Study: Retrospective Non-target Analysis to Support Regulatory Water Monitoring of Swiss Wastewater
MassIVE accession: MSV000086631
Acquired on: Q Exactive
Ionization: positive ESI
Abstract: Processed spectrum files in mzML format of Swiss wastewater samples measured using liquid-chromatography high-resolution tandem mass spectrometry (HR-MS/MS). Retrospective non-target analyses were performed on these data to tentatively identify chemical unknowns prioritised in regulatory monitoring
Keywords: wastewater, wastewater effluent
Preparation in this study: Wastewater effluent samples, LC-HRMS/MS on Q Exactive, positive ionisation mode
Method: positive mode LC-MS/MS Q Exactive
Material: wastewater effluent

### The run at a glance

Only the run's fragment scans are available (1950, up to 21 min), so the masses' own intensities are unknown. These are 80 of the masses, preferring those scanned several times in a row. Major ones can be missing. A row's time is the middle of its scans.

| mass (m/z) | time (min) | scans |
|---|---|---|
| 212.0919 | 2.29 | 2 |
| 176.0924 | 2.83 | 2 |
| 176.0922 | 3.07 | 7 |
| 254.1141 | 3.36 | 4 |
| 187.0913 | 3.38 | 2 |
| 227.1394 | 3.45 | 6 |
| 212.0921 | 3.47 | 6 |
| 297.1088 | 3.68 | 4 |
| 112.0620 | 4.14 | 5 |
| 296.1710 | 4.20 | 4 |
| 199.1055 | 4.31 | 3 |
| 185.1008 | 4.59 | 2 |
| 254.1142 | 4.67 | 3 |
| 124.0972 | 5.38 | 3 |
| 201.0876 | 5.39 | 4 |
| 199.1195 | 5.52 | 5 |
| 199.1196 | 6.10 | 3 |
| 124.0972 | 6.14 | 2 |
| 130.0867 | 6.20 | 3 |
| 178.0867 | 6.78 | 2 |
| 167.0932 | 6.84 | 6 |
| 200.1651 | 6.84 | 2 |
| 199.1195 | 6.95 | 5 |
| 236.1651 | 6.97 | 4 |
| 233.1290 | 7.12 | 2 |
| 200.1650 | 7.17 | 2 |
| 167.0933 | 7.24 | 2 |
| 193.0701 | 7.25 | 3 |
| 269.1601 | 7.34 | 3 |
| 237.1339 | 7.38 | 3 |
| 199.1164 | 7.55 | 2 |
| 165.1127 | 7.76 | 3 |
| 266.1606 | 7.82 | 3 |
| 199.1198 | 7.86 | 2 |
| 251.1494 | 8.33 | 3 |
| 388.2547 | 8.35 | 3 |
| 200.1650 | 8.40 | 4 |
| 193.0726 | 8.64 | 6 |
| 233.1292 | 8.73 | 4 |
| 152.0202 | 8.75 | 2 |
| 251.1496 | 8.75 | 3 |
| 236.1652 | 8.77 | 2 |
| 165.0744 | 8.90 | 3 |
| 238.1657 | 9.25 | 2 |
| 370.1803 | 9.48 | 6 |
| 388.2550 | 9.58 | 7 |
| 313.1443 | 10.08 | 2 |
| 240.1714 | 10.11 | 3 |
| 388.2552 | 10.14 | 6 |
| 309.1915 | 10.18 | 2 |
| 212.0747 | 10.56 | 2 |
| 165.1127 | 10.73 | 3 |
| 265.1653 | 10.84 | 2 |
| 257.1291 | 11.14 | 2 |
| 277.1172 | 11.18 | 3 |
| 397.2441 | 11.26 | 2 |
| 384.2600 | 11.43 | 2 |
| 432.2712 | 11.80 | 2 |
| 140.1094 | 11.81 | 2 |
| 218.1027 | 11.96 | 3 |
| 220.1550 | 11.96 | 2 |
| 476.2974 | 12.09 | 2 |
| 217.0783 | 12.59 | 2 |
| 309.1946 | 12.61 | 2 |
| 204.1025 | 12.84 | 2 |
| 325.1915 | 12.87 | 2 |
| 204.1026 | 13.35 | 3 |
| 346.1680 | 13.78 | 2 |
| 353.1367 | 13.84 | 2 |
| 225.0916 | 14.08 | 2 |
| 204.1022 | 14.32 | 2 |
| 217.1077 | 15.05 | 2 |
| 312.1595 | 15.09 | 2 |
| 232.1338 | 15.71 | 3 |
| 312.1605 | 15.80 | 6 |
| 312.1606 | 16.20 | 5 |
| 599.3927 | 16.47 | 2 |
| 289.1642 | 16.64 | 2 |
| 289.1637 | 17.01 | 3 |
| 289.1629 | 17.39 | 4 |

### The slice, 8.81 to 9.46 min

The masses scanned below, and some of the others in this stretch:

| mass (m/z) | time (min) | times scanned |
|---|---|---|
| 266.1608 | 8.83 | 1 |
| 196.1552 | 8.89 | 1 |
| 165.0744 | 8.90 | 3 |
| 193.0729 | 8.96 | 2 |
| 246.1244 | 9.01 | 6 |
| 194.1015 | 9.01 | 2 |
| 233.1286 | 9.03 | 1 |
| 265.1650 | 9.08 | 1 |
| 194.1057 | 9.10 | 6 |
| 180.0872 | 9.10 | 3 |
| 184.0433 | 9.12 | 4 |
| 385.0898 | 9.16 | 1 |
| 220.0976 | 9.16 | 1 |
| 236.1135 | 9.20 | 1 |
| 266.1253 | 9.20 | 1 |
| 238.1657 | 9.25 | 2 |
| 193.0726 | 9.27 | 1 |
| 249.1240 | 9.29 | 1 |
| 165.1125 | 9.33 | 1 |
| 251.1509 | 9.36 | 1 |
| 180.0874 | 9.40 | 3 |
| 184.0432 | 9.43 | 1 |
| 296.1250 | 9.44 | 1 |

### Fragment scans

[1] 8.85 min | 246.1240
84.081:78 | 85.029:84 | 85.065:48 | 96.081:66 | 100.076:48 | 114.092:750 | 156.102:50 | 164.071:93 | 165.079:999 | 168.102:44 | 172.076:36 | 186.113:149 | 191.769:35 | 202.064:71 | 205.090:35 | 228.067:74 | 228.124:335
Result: [M+H]+ of C13H15N3O2, probably 4-Acetamidoantipyrine, CC(=O)Nc1c(C)n(C)n(-c2ccccc2)c1=O. Class: Azoles. This scan alone may not settle the call.
Annotated peaks: 84.081 = C5H10N+ (C8H6N2O2 lost); 85.029 = C4H5O2+ (C9H11N3 lost); 85.065 = C5H9O+ (C8H7N3O lost); 96.081 = C6H10N+ (C7H6N2O2 lost); 100.076 = C5H10NO+ (C8H6N2O lost); 114.092 = C6H12NO+ (C7H4N2O lost); 164.071 = C9H10NO2+ (C4H6N2 lost); 165.079 = C9H11NO2+•; 168.102 = C9H14NO2+ (C4H2N2 lost)
Possible structures for C13H15N3O2 [M+H]+ (probability): 0.86 4-Acetamidoantipyrine, CC(=O)Nc1c(C)n(C)n(-c2ccccc2)c1=O; 0.14 something else

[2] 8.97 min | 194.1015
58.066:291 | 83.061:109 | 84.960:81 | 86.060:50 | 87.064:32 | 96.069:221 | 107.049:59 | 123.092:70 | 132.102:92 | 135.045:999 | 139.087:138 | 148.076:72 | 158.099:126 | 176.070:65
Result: Fragments with one fitting formula: 132.102 C6H14NO2+, 86.060 C4H8NO+, 83.061 C4H7N2+, 58.066 C3H8N+. No formula scored well. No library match.

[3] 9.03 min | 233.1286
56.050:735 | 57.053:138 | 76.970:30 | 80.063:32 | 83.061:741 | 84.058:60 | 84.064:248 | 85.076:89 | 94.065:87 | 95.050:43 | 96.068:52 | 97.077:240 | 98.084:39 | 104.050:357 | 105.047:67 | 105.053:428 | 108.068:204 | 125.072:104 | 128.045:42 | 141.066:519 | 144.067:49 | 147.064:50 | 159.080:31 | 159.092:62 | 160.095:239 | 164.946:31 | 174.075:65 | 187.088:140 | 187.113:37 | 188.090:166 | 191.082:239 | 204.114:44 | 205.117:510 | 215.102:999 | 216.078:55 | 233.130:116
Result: Neutral losses: C3H6 to 191.082, C2H6O to 187.088. Fragments with one fitting formula: 159.092 C10H11N2+, 141.066 C6H9N2O2+, 125.072 C6H9N2O+, 104.050 C7H6N+, 97.077 C5H9N2+, 94.065 C6H8N+, 85.076 C4H9N2+, 83.061 C4H7N2+, 56.050 C3H6N+. No formula scored well. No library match.

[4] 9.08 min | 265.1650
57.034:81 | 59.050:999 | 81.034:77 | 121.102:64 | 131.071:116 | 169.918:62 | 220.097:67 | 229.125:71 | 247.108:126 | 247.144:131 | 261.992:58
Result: Ion C12H25O6+, likely [M+H]+ of C12H24O6; structure open.
Annotated peaks: 57.034 = C3H5O+; 59.050 = C3H7O+; 81.034 = C5H5O+; 121.102 = C9H13+; 131.071 = C6H11O3+ (C6H14O3 lost)
Possible structures for C12H24O6 [M+H]+ (probability): 0.16 CC(O)COC(C)COC(C)COC(C)C(=O)O (in silico); 0.11 2-[2-(2-hydroxypropoxy)propoxy]propyl 2-hydroxypropanoate, CC(O)COC(C)COC(C)COC(=O)C(C)O; 0.03 CC(CO)OCC(C)OCC(C)OCC(O)C=O; 0.70 something else

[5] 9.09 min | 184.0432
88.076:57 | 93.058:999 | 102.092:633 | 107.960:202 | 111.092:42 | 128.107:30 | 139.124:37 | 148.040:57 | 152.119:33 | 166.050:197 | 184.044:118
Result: No formula scored well. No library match.

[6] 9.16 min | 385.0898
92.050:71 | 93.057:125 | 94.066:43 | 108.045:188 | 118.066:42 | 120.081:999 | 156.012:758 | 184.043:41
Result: Tentative composition C16H21N2O5S2+.
Annotated peaks: 92.050 = C6H6N+; 93.057 = C6H7N+•; 94.066 = C6H8N+; 108.045 = C6H6NO+; 118.066 = C8H8N+; 120.081 = C8H10N+; 156.012 = C6H6NO2S+; 184.043 = C8H10NO2S+
Possible structures for C16H20N2O5S2 [M+H]+ (probability): 0.46 4-[2-[2-(4-aminophenyl)sulfonylethoxy]ethylsulfonyl]aniline, Nc1ccc(S(=O)(=O)CCOCCS(=O)(=O)c2ccc(N)cc2)cc1; 0.54 something else

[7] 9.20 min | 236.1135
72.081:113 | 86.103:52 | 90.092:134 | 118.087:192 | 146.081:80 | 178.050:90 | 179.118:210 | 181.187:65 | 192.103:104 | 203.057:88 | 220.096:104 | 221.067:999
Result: Fragments with one fitting formula: 146.081 C6H12NO3+, 118.087 C5H12NO2+, 90.092 C4H12NO+, 72.081 C4H10N+. No formula scored well. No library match.

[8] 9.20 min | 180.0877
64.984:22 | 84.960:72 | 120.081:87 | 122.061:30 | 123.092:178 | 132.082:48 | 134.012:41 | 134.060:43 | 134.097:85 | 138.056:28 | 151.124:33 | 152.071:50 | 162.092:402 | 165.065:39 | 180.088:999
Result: Fragments with one fitting formula: 152.071 C8H10NO2+. No formula scored well. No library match.

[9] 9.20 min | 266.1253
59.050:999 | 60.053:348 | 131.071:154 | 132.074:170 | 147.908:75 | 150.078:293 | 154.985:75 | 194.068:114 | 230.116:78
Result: Fragments with one fitting formula: 150.078 C6H8N5+, 131.071 C6H11O3+, 59.050 C3H7O+. No formula scored well. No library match.

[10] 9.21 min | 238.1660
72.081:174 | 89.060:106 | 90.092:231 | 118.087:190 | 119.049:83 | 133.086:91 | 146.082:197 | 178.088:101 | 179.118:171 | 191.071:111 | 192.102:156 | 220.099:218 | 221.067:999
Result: The ion is C10H24NO5+. This scan alone may not settle the call. Much of the strong signal is not assigned to this ion.

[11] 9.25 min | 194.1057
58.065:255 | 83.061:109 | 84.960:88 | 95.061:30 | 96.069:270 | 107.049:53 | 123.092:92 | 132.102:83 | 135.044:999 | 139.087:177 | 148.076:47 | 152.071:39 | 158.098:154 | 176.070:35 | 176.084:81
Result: Fragments with one fitting formula: 139.087 C7H11N2O+, 123.092 C7H11N2+, 83.061 C4H7N2+, 58.065 C3H8N+. No formula scored well. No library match.

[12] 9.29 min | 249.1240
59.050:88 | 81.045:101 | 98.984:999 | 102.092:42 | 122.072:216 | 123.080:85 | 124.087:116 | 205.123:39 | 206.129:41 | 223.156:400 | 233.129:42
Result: Fragments with one fitting formula: 124.087 C6H10N3+, 81.045 C4H5N2+, 59.050 C3H7O+. No formula scored well. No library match.

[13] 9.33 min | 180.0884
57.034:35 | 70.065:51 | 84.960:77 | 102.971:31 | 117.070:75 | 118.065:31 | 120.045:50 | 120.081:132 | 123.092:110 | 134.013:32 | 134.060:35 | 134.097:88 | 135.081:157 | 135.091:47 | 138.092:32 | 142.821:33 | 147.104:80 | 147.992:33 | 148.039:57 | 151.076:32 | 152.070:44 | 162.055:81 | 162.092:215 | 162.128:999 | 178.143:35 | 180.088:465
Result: Tentative composition C7H10N5O+. The call may need more than this one scan.

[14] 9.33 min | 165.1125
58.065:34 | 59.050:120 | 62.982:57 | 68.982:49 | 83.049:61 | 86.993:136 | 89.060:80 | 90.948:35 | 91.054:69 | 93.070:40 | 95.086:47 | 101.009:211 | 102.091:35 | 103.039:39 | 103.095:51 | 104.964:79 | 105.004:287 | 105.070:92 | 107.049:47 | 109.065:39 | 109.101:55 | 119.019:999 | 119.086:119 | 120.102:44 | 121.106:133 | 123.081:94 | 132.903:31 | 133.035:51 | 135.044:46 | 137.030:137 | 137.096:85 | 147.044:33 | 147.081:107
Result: Tentative composition C7H17O4+. This scan alone may not settle the call. Much of the strong signal is not assigned to this ion.

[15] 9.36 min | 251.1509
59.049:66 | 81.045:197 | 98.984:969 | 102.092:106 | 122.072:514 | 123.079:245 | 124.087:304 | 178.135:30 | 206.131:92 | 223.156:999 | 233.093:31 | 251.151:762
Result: Neutral losses: CO to 223.156. Fragments with one fitting formula: 124.087 C6H10N3+, 122.072 C6H8N3+, 102.092 C5H12NO+, 81.045 C4H5N2+, 59.049 C3H7O+. No formula scored well. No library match.

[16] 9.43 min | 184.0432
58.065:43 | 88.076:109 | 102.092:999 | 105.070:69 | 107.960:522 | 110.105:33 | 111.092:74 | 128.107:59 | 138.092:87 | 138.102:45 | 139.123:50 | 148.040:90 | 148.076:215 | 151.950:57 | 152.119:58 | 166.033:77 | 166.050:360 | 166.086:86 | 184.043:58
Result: Fragments with one fitting formula: 105.070 C8H9+. No formula scored well. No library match.

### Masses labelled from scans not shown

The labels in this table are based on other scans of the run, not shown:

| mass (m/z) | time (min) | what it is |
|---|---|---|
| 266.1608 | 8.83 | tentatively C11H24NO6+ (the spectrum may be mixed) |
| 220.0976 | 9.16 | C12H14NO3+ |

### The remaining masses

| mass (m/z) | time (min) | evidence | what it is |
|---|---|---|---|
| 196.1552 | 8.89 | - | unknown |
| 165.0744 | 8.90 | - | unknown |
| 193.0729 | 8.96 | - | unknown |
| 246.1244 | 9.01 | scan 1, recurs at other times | likely 4-Acetamidoantipyrine, C13H15N3O2 [M+H]+ (perhaps background, or a peak's tail) |
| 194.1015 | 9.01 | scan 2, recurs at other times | unknown (perhaps background, or a peak's tail) |
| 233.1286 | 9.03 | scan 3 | unknown |
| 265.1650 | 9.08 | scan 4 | probably C12H24O6 [M+H]+ |
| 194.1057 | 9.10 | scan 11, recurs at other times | unknown (perhaps background, or a peak's tail) |
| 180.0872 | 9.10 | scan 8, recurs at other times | unknown (perhaps background, or a peak's tail) |
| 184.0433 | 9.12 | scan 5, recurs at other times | unknown (perhaps background, or a peak's tail) |
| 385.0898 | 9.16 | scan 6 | tentatively C16H21N2O5S2+ |
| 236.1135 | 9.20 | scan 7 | unknown |
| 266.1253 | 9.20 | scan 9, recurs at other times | unknown (perhaps background, or a peak's tail) |
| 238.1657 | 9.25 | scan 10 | probably C10H24NO5+ (the spectrum may be mixed) |
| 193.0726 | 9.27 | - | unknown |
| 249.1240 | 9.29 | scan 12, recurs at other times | unknown (perhaps background, or a peak's tail) |
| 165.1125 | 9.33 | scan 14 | tentatively C7H17O4+ (the spectrum may be mixed) |
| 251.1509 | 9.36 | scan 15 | unknown |
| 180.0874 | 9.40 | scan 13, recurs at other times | tentatively C7H10N5O+ (perhaps background, or a peak's tail) |
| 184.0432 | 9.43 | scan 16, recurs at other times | unknown (perhaps background, or a peak's tail) |
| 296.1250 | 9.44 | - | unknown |